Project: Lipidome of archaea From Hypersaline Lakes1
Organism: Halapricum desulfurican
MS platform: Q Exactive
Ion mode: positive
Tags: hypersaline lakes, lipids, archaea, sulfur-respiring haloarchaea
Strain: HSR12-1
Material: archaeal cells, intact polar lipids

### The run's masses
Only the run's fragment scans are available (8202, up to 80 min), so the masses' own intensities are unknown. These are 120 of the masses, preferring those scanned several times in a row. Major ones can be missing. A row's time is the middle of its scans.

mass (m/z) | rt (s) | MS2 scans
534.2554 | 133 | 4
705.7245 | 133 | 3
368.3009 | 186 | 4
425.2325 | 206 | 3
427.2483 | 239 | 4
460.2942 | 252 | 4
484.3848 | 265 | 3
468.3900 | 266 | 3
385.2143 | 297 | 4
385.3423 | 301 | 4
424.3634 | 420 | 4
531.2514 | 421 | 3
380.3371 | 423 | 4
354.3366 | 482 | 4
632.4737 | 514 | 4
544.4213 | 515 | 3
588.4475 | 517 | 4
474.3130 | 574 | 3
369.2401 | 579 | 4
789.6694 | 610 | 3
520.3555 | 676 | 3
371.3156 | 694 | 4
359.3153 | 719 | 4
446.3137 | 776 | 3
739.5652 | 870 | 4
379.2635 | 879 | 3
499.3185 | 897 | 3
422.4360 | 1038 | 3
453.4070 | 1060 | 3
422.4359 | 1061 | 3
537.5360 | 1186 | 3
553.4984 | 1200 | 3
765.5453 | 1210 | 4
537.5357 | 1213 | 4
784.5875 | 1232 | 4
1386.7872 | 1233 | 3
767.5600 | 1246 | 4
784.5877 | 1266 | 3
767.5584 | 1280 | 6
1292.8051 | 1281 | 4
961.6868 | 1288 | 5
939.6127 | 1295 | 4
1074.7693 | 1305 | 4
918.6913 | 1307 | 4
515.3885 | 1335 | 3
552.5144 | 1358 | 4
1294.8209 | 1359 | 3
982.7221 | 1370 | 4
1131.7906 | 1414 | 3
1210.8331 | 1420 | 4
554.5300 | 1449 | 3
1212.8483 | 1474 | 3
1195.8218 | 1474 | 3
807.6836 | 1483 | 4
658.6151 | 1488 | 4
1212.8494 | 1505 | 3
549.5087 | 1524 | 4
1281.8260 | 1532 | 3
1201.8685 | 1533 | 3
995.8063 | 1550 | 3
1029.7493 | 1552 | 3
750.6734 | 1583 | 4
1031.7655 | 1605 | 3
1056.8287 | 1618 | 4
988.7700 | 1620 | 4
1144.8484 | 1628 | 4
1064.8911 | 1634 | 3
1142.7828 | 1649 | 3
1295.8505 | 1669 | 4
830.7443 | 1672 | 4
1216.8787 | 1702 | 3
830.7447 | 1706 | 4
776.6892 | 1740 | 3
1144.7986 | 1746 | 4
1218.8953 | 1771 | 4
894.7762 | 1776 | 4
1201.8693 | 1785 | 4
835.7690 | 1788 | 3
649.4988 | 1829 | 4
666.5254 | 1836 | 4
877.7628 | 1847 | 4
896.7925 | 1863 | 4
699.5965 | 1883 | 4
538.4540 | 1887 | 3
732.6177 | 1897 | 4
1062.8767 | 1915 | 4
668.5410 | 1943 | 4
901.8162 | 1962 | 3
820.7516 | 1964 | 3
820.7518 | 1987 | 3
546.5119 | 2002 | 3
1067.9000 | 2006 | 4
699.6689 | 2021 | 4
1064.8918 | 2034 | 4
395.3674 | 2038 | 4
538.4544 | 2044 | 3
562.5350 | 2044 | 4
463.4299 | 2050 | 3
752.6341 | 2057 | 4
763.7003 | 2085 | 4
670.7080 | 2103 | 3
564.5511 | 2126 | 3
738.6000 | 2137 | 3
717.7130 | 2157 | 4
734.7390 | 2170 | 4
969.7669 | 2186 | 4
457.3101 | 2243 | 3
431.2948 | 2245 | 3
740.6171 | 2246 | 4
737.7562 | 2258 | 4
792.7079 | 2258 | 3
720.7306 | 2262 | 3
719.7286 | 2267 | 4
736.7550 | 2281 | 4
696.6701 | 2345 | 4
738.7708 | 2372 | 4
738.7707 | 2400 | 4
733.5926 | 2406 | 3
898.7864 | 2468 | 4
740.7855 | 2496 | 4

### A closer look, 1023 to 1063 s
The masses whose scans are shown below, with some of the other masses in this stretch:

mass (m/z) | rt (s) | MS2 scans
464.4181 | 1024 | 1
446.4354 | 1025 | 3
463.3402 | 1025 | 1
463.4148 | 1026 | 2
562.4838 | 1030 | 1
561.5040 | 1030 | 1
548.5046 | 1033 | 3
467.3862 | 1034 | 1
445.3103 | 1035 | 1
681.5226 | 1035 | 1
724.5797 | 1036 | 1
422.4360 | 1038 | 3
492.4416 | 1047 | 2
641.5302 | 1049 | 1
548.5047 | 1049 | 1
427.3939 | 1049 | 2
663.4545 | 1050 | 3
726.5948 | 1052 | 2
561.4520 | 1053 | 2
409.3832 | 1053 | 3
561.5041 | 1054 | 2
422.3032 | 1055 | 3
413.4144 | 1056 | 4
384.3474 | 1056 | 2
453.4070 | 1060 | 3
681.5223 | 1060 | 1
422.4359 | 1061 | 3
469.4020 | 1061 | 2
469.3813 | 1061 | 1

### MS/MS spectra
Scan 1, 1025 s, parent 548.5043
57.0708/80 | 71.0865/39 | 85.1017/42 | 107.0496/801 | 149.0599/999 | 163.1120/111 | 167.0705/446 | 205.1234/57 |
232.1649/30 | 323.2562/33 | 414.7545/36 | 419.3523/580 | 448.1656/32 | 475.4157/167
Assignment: Likely Irganox 1076, CCCCCCCCCCCCCCCCCCOC(=O)CCc1cc(C(C)(C)C)c(O)c(C(C)(C)C)c1 or a close isomer (C35H62O3, [M+NH4]+). (p = 0.73). Class: Fatty Acyls.
Assigned peaks: 57.0708: C4H9+; 85.1017: C6H13+; 107.0496: C7H7O+; 149.0599: C9H9O2+; 163.1120: C11H15O+; 167.0705: C9H11O3+; 205.1234: C13H17O2+; 475.4157: C31H55O3+ (loss of C4H11N)

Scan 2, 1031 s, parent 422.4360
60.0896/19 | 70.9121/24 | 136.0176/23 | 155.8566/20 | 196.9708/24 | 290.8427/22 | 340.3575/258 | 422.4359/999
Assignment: Tentative composition C28H56NO+.

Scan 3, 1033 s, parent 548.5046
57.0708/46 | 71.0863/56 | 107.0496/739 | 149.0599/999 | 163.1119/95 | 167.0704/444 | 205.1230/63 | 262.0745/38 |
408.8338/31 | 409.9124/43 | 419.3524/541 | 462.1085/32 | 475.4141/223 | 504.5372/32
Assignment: Likely Irganox 1076, CCCCCCCCCCCCCCCCCCOC(=O)CCc1cc(C(C)(C)C)c(O)c(C(C)(C)C)c1 or a close isomer (C35H62O3, [M+NH4]+). (p = 0.73).
Assigned peaks: 57.0708: C4H9+; 71.0863: C5H11+; 107.0496: C7H7O+; 149.0599: C9H9O2+; 163.1119: C11H15O+; 167.0704: C9H11O3+; 205.1230: C13H17O2+

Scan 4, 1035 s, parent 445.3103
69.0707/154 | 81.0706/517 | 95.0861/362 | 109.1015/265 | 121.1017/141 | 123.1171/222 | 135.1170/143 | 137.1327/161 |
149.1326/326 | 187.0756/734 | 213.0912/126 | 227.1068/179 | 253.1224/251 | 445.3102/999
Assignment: Likely Menaquinone-4, CC(C)=CCCC(C)=CCCC(C)=CCCC(C)=CCC1=C(C)C(=O)c2ccccc2C1=O or a close isomer (C31H40O2, [M+H]+). (p = 0.85). Class: Prenol lipids.
Assigned peaks: 69.0707: C5H9+; 81.0706: C6H9+; 95.0861: C7H11+; 109.1015: C8H13+; 121.1017: C9H13+; 123.1171: C9H15+; 135.1170: C10H15+; 137.1327: C10H17+; 149.1326: C11H17+; 187.0756: C12H11O2+; 213.0912: C14H13O2+; 227.1068: C15H15O2+; 445.3102: C31H41O2+ precursor
Ranked candidates for C31H40O2 [M+H]+: Menaquinone-4, CC(C)=CCCC(C)=CCCC(C)=CCCC(C)=CCC1=C(C)C(=O)c2ccccc2C1=O (25%); CC(C)=CCCC(C)=CCCC(C)=CCCC1(C)C=Cc2c(C)c(O)c3ccccc3c2O1 (4%); other (71%)

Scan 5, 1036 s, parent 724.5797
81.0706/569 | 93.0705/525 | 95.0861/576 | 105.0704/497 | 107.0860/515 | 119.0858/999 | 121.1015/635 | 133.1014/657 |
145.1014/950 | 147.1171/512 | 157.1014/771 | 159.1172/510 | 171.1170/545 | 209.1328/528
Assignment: Low-mass fragments fit 159.1172 C12H15+, 147.1171 C11H15+, 133.1014 C10H13+, 121.1015 C9H13+, 119.0858 C9H11+, 107.0860 C8H11+, 105.0704 C8H9+, 95.0861 C7H11+, 93.0705 C7H9+, 81.0706 C6H9+. Formula: undetermined. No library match.

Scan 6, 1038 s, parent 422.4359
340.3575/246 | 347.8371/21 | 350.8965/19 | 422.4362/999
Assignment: Composition C28H56NO+; not identified further.

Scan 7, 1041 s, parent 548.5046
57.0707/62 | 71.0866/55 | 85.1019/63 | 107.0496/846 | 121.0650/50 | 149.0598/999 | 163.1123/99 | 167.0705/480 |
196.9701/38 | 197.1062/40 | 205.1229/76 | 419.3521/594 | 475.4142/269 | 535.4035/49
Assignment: Likely Irganox 1076, CCCCCCCCCCCCCCCCCCOC(=O)CCc1cc(C(C)(C)C)c(O)c(C(C)(C)C)c1 or a close isomer (C35H62O3, [M+NH4]+). (p = 0.73).
Assigned peaks: 57.0707: C4H9+; 71.0866: C5H11+; 85.1019: C6H13+; 107.0496: C7H7O+; 121.0650: C8H9O+; 149.0598: C9H9O2+; 163.1123: C11H15O+; 167.0705: C9H11O3+; 205.1229: C13H17O2+

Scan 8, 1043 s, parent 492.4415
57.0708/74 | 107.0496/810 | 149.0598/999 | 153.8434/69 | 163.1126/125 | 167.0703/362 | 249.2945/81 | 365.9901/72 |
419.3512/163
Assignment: [M+NH4]+ of C31H54O3; a weak lead is octadecyl 3-(3-tert-butyl-4-hydroxyphenyl)propanoate, CCCCCCCCCCCCCCCCCCOC(=O)CCc1ccc(O)c(C(C)(C)C)c1 or something close to it. (p = 0.52).
Assigned peaks: 57.0708: C4H9+; 107.0496: C7H7O+; 149.0598: C9H9O2+; 163.1126: C11H15O+; 167.0703: C9H11O3+
Ranked candidates for C31H54O3 [M+NH4]+: octadecyl 3-(3-tert-butyl-4-hydroxyphenyl)propanoate, CCCCCCCCCCCCCCCCCCOC(=O)CCc1ccc(O)c(C(C)(C)C)c1 (40%); tetradecyl 3-(3,5-ditert-butyl-4-hydroxyphenyl)propanoate, CCCCCCCCCCCCCCOC(=O)CCc1cc(C(C)(C)C)c(O)c(C(C)(C)C)c1 (4%); other (56%)

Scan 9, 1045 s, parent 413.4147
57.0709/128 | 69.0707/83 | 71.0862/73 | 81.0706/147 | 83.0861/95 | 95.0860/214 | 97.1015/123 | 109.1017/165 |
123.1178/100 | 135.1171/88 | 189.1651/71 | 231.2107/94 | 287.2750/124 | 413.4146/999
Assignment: Tentative composition C30H53+. (p = 0.84).
Assigned peaks: 57.0709: C4H9+; 69.0707: C5H9+; 71.0862: C5H11+; 81.0706: C6H9+; 83.0861: C6H11+; 95.0860: C7H11+; 97.1015: C7H13+; 109.1017: C8H13+; 123.1178: C9H15+; 135.1171: C10H15+; 189.1651: C14H21+; 287.2750: C21H35+; 413.4146: C30H53+ precursor

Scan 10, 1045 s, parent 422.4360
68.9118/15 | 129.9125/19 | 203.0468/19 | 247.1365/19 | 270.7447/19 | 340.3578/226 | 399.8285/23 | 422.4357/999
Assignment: Tentative composition C28H56NO+.

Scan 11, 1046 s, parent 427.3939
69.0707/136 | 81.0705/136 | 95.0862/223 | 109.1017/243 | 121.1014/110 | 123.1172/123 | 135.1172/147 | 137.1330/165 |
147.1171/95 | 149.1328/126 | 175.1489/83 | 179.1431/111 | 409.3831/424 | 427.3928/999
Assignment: Low-mass fragments fit 149.1328 C11H17+, 147.1171 C11H15+, 137.1330 C10H17+, 135.1172 C10H15+, 123.1172 C9H15+, 121.1014 C9H13+, 109.1017 C8H13+, 95.0862 C7H11+, 81.0705 C6H9+, 69.0707 C5H9+. Formula: undetermined. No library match.

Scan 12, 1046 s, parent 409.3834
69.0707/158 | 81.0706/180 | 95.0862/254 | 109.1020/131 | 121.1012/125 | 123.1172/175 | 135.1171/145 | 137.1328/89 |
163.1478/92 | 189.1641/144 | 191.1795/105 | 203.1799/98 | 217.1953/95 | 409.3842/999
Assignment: Composition C30H49+; not identified further. (p = 1.00).
Assigned peaks: 69.0707: C5H9+; 81.0706: C6H9+; 95.0862: C7H11+; 109.1020: C8H13+; 121.1012: C9H13+; 123.1172: C9H15+; 135.1171: C10H15+; 137.1328: C10H17+; 189.1641: C14H21+; 191.1795: C14H23+; 203.1799: C15H23+; 217.1953: C16H25+; 409.3842: C30H49+ precursor

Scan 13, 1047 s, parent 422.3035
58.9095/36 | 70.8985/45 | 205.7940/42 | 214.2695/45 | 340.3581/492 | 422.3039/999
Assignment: Tentative composition C23H45KNO3+. This ion alone may not settle the call.

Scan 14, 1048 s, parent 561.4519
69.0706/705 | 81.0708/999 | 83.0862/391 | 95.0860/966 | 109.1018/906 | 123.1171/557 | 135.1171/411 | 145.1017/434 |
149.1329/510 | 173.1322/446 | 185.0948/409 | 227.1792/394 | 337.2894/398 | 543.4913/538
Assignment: Tentative composition C35H61O5+. (p = 0.84).
Assigned peaks: 69.0706: C5H9+; 81.0708: C6H9+; 83.0862: C6H11+; 95.0860: C7H11+; 109.1018: C8H13+; 123.1171: C9H15+; 135.1171: C10H15+; 145.1017: C11H13+; 149.1329: C11H17+

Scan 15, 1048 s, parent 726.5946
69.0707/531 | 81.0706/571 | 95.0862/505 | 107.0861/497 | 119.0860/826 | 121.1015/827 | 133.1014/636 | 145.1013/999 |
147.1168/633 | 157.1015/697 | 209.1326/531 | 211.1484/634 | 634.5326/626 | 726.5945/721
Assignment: Low-mass fragments fit 157.1015 C12H13+, 133.1014 C10H13+, 121.1015 C9H13+, 119.0860 C9H11+, 107.0861 C8H11+, 95.0862 C7H11+, 81.0706 C6H9+, 69.0707 C5H9+. Formula: undetermined. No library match.

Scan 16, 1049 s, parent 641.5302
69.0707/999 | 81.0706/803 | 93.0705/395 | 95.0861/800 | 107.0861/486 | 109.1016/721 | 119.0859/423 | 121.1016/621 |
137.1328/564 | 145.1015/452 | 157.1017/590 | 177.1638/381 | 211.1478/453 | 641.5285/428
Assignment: Low-mass fragments fit 157.1017 C12H13+, 145.1015 C11H13+, 137.1328 C10H17+, 121.1016 C9H13+, 119.0859 C9H11+, 109.1016 C8H13+, 107.0861 C8H11+, 95.0861 C7H11+, 93.0705 C7H9+, 81.0706 C6H9+. Formula: undetermined. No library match.

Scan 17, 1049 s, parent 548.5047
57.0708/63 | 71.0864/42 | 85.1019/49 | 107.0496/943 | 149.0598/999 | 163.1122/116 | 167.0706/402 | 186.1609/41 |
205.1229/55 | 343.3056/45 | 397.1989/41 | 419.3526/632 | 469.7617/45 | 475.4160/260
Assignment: Likely Irganox 1076, CCCCCCCCCCCCCCCCCCOC(=O)CCc1cc(C(C)(C)C)c(O)c(C(C)(C)C)c1 or a close isomer (C35H62O3, [M+NH4]+). (p = 0.73). Class: Fatty Acyls.
Assigned peaks: 57.0708: C4H9+; 71.0864: C5H11+; 85.1019: C6H13+; 107.0496: C7H7O+; 149.0598: C9H9O2+; 163.1122: C11H15O+; 167.0706: C9H11O3+; 205.1229: C13H17O2+; 475.4160: C31H55O3+ (loss of C4H11N)

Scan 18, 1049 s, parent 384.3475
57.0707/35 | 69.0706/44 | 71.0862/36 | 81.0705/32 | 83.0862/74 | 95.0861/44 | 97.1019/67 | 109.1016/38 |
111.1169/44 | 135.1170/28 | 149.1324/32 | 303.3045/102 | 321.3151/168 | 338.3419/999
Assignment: Composition C23H46NO3+; not identified further.

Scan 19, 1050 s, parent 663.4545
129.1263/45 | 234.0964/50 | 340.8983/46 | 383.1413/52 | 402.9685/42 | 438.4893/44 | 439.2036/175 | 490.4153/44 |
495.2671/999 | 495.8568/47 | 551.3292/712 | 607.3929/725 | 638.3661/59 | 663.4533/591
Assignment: Tris(2,4-di-tert-butylphenyl)phosphate, C42H63O4P, [M+H]+, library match (level 2). SMILES CC(C)(C)c1ccc(OP(=O)(Oc2ccc(C(C)(C)C)cc2C(C)(C)C)Oc2ccc(C(C)(C)C)cc2C(C)(C)C)c(C(C)(C)C)c1.
Assigned peaks: 495.2671: C30H40O4P+; 607.3929: C38H56O4P+ (loss of C4H8); 663.4533: C42H64O4P+ precursor

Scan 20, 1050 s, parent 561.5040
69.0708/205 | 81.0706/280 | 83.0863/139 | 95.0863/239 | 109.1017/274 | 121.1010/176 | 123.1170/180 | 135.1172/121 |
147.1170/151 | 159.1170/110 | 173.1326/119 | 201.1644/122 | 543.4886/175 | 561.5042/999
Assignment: Tentative composition C40H65O+. (p = 0.54).
Assigned peaks: 69.0708: C5H9+; 81.0706: C6H9+; 83.0863: C6H11+; 95.0863: C7H11+; 109.1017: C8H13+; 121.1010: C9H13+; 123.1170: C9H15+; 135.1172: C10H15+; 147.1170: C11H15+; 159.1170: C12H15+; 173.1326: C13H17+; 201.1644: C15H21+; 561.5042: C40H65O+ precursor
Ranked candidates: CC(C)=CCCC(C)=CCCC(C)=CCCC(C)=CC=CC=C(C)CCC=C(C)CCC1=C(C)CCC(O)C1(C)C as [M+H]+ (7%); CC(=CCO)CCC=C(C)CCC=C(C)CCC=C(C)CCC=C(C)CCC=C(C)CCC=C(C)CCC1OC1(C)C as [M+H-H2O]+ (4%); other (89%)

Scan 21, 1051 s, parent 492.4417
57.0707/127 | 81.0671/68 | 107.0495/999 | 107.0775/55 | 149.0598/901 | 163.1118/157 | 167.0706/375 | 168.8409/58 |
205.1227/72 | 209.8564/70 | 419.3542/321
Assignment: [M+NH4]+ of C31H54O3; a weak lead is octadecyl 3-(3-tert-butyl-4-hydroxyphenyl)propanoate, CCCCCCCCCCCCCCCCCCOC(=O)CCc1ccc(O)c(C(C)(C)C)c1 or something close to it. (p = 0.52). Class: Fatty Acyls.
Assigned peaks: 57.0707: C4H9+; 107.0495: C7H7O+; 149.0598: C9H9O2+; 163.1118: C11H15O+; 167.0706: C9H11O3+; 205.1227: C13H17O2+; 419.3542: C27H47O3+ (loss of C4H11N)
Ranked candidates for C31H54O3 [M+NH4]+: octadecyl 3-(3-tert-butyl-4-hydroxyphenyl)propanoate, CCCCCCCCCCCCCCCCCCOC(=O)CCc1ccc(O)c(C(C)(C)C)c1 (41%); tetradecyl 3-(3,5-ditert-butyl-4-hydroxyphenyl)propanoate, CCCCCCCCCCCCCCOC(=O)CCc1cc(C(C)(C)C)c(O)c(C(C)(C)C)c1 (4%); other (55%)

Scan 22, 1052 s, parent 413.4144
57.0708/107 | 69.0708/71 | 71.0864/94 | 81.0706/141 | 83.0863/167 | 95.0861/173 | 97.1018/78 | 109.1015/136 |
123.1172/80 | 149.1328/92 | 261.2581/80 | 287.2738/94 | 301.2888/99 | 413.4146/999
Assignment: Tentative composition C30H53+. (p = 0.59).
Assigned peaks: 57.0708: C4H9+; 69.0708: C5H9+; 71.0864: C5H11+; 81.0706: C6H9+; 83.0863: C6H11+; 95.0861: C7H11+; 97.1018: C7H13+; 109.1015: C8H13+; 123.1172: C9H15+; 149.1328: C11H17+; 261.2581: C19H33+; 287.2738: C21H35+; 413.4146: C30H53+ precursor

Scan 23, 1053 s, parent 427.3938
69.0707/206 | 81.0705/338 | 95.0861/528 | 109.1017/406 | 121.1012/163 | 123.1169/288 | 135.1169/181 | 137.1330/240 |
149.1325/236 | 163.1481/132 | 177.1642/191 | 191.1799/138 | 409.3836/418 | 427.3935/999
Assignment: Likely formula C30H50O ([M+H]+, ion C30H51O+). (p = 0.86). Class: Prenol lipids.
Assigned peaks: 69.0707: C5H9+; 81.0705: C6H9+; 95.0861: C7H11+; 109.1017: C8H13+; 121.1012: C9H13+; 123.1169: C9H15+; 135.1169: C10H15+; 137.1330: C10H17+; 149.1325: C11H17+; 163.1481: C12H19+; 177.1642: C13H21+; 191.1799: C14H23+; 409.3836: C30H49+ (loss of H2O); 427.3935: C30H51O+ precursor

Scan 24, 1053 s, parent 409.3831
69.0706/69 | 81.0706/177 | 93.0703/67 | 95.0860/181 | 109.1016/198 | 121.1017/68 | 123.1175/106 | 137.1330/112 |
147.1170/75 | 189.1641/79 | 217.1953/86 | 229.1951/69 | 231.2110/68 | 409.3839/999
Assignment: Appears at about the same time as scan 23, and together they fit one molecule, C30H50O, as [M+H]+ there and [M+H-H2O]+ here. That would make the ion C30H49+.
Assigned peaks: 69.0706: C5H9+; 81.0706: C6H9+; 93.0703: C7H9+; 95.0860: C7H11+; 109.1016: C8H13+; 121.1017: C9H13+; 123.1175: C9H15+; 137.1330: C10H17+; 147.1170: C11H15+; 189.1641: C14H21+; 217.1953: C16H25+; 231.2110: C17H27+; 409.3839: C30H49+ precursor

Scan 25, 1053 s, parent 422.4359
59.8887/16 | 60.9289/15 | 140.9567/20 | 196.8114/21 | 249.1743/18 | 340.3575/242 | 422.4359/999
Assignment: Tentative composition C28H56NO+.

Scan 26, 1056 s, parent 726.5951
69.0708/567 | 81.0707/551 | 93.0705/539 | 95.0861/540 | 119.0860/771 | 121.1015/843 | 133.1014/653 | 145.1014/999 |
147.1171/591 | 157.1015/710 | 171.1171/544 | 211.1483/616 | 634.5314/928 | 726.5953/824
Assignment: Low-mass fragments fit 157.1015 C12H13+, 147.1171 C11H15+, 145.1014 C11H13+, 133.1014 C10H13+, 121.1015 C9H13+, 119.0860 C9H11+, 95.0861 C7H11+, 93.0705 C7H9+, 81.0707 C6H9+. Formula: undetermined. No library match.

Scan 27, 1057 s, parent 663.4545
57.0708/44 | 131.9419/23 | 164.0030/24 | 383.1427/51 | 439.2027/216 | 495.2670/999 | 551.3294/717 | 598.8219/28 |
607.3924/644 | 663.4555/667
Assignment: C42H63O4P, seen as [M+H]+. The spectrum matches Tris(2,4-di-tert-butylphenyl)phosphate, CC(C)(C)c1ccc(OP(=O)(Oc2ccc(C(C)(C)C)cc2C(C)(C)C)Oc2ccc(C(C)(C)C)cc2C(C)(C)C)c(C(C)(C)C)c1 (MSI level 2). (Organic acids and derivatives / Organic phosphoric acids and derivatives).
Assigned peaks: 383.1427: C22H24O4P+; 495.2670: C30H40O4P+; 551.3294: C34H48O4P+; 607.3924: C38H56O4P+ (loss of C4H8); 663.4555: C42H64O4P+ precursor

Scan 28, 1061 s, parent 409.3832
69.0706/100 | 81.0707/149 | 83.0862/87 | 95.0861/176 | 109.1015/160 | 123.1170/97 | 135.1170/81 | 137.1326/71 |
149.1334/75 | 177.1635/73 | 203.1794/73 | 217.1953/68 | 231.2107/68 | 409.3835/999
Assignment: Appears at about the same time as scan 23, and the two masses fit one molecule, C30H50O, as [M+H]+ there and [M+H-H2O]+ here. The ion is then C30H49+.
Assigned peaks: 69.0706: C5H9+; 81.0707: C6H9+; 83.0862: C6H11+; 95.0861: C7H11+; 109.1015: C8H13+; 123.1170: C9H15+; 135.1170: C10H15+; 137.1326: C10H17+; 149.1334: C11H17+; 217.1953: C16H25+; 409.3835: C30H49+ precursor

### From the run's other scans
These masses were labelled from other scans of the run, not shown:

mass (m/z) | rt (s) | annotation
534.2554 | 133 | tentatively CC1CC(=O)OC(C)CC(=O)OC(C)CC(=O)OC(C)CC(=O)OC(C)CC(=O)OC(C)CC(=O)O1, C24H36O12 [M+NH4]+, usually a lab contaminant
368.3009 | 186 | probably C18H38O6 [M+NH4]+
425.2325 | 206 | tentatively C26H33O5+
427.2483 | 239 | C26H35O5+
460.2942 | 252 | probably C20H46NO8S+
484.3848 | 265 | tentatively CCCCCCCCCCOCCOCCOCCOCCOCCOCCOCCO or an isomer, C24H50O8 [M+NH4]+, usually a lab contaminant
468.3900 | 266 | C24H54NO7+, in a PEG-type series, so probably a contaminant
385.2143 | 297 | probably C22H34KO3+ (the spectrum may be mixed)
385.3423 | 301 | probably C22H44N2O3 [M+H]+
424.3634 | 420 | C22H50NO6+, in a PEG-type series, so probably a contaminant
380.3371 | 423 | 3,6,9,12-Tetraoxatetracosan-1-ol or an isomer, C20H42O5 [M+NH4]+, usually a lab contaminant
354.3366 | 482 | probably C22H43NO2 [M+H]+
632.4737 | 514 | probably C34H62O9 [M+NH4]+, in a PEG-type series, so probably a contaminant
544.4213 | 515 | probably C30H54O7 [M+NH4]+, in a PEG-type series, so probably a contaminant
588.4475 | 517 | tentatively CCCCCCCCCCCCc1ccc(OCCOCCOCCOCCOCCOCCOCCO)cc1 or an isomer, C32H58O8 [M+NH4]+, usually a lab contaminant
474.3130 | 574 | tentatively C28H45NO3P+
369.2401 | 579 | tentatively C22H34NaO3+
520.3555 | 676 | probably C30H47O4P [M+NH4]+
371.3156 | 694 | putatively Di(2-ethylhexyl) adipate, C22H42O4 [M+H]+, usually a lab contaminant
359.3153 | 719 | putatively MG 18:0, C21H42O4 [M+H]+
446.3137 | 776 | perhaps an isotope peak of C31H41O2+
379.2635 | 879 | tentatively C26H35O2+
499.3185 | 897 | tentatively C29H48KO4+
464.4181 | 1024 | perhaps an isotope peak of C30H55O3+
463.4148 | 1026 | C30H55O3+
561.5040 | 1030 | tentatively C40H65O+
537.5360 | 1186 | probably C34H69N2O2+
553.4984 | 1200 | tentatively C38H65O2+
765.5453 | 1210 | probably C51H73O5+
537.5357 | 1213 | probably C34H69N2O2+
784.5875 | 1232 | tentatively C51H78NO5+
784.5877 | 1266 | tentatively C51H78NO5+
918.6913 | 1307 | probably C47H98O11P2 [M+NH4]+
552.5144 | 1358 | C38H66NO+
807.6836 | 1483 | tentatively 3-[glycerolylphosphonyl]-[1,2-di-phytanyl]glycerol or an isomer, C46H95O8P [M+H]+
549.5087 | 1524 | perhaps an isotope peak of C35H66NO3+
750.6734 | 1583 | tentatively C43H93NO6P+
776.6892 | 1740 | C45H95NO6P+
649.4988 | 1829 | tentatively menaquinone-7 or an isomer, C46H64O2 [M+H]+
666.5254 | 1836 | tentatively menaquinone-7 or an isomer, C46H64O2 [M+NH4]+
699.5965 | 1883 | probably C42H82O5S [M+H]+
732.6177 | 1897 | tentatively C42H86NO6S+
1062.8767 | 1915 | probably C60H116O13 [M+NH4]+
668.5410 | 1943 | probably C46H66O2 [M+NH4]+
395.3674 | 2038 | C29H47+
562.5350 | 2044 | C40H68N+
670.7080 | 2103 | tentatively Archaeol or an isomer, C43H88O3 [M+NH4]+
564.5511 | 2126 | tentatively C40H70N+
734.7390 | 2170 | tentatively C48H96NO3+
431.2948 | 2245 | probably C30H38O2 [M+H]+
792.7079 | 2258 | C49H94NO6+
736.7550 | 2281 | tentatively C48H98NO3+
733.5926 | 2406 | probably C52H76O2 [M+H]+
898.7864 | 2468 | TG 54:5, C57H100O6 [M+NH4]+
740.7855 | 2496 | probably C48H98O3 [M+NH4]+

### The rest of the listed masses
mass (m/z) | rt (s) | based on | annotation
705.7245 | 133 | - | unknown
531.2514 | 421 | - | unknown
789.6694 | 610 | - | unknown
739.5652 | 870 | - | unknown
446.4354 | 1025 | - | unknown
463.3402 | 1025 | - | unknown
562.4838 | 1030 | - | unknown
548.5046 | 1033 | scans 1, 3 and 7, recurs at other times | likely Irganox 1076 or an isomer, C35H62O3 [M+NH4]+, usually a lab contaminant (perhaps background, or a peak's tail)
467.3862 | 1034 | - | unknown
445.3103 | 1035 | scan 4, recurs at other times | likely Menaquinone-4 or an isomer, C31H40O2 [M+H]+ (perhaps background, or a peak's tail)
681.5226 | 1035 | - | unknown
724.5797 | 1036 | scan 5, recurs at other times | unknown (perhaps background, or a peak's tail)
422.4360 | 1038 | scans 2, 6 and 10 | tentatively C28H56NO+
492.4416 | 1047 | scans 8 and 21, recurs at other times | tentatively octadecyl 3-(3-tert-butyl-4-hydroxyphenyl)propanoate or an isomer, C31H54O3 [M+NH4]+, usually a lab contaminant (perhaps background, or a peak's tail)
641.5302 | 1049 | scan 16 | unknown
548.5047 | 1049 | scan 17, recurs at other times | likely Irganox 1076 or an isomer, C35H62O3 [M+NH4]+, usually a lab contaminant (perhaps background, or a peak's tail)
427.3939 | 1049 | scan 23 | probably C30H50O [M+H]+
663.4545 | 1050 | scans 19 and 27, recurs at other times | putatively Tris(2,4-di-tert-butylphenyl)phosphate, C42H63O4P [M+H]+, usually a lab contaminant (perhaps background, or a peak's tail)
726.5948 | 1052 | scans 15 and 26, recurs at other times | unknown (perhaps background, or a peak's tail)
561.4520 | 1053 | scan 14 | tentatively C35H61O5+
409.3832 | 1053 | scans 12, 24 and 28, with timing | probably [M+H-H2O]+ of the molecule that gives 427.3939 (C30H50O)
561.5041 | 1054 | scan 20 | tentatively C40H65O+
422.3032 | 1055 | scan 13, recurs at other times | tentatively C23H45KNO3+ (perhaps background, or a peak's tail)
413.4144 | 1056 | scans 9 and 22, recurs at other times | tentatively C30H53+ (perhaps background, or a peak's tail)
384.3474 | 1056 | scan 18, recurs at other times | probably C23H46NO3+ (perhaps background, or a peak's tail)
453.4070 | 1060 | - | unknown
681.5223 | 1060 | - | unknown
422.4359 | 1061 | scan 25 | tentatively C28H56NO+
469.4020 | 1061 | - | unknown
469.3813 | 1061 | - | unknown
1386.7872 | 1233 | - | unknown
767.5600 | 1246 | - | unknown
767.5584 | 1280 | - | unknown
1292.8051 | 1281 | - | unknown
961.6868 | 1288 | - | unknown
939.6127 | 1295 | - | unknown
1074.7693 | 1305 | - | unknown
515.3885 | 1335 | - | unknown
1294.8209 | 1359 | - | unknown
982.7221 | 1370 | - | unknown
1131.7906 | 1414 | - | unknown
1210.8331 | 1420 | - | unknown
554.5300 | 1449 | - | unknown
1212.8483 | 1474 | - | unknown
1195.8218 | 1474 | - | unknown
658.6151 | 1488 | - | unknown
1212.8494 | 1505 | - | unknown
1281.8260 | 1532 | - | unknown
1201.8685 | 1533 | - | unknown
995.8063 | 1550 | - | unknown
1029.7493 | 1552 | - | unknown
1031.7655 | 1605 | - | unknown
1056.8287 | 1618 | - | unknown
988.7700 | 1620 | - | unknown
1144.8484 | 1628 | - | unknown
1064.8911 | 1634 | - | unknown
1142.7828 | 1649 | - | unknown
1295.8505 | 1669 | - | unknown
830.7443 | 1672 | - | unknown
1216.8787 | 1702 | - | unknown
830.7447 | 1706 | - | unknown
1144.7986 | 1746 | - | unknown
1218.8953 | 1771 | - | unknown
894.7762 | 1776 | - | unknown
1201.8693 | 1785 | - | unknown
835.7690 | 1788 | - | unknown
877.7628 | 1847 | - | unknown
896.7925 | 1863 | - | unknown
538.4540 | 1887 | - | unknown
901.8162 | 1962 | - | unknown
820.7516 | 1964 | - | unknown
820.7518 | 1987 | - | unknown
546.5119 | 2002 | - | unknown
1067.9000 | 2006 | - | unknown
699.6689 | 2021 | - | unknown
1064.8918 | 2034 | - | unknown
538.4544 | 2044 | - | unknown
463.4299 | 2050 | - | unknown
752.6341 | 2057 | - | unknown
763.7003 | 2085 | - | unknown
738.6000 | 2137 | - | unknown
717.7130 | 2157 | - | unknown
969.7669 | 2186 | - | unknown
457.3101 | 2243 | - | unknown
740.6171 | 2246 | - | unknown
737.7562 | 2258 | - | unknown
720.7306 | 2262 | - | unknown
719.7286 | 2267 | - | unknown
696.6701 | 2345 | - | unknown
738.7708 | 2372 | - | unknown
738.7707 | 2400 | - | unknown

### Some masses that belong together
- At 1049 s, 2 masses probably come from one molecule, C30H50O: 427.3939 [M+H]+ and 409.3832 [M+H-H2O]+.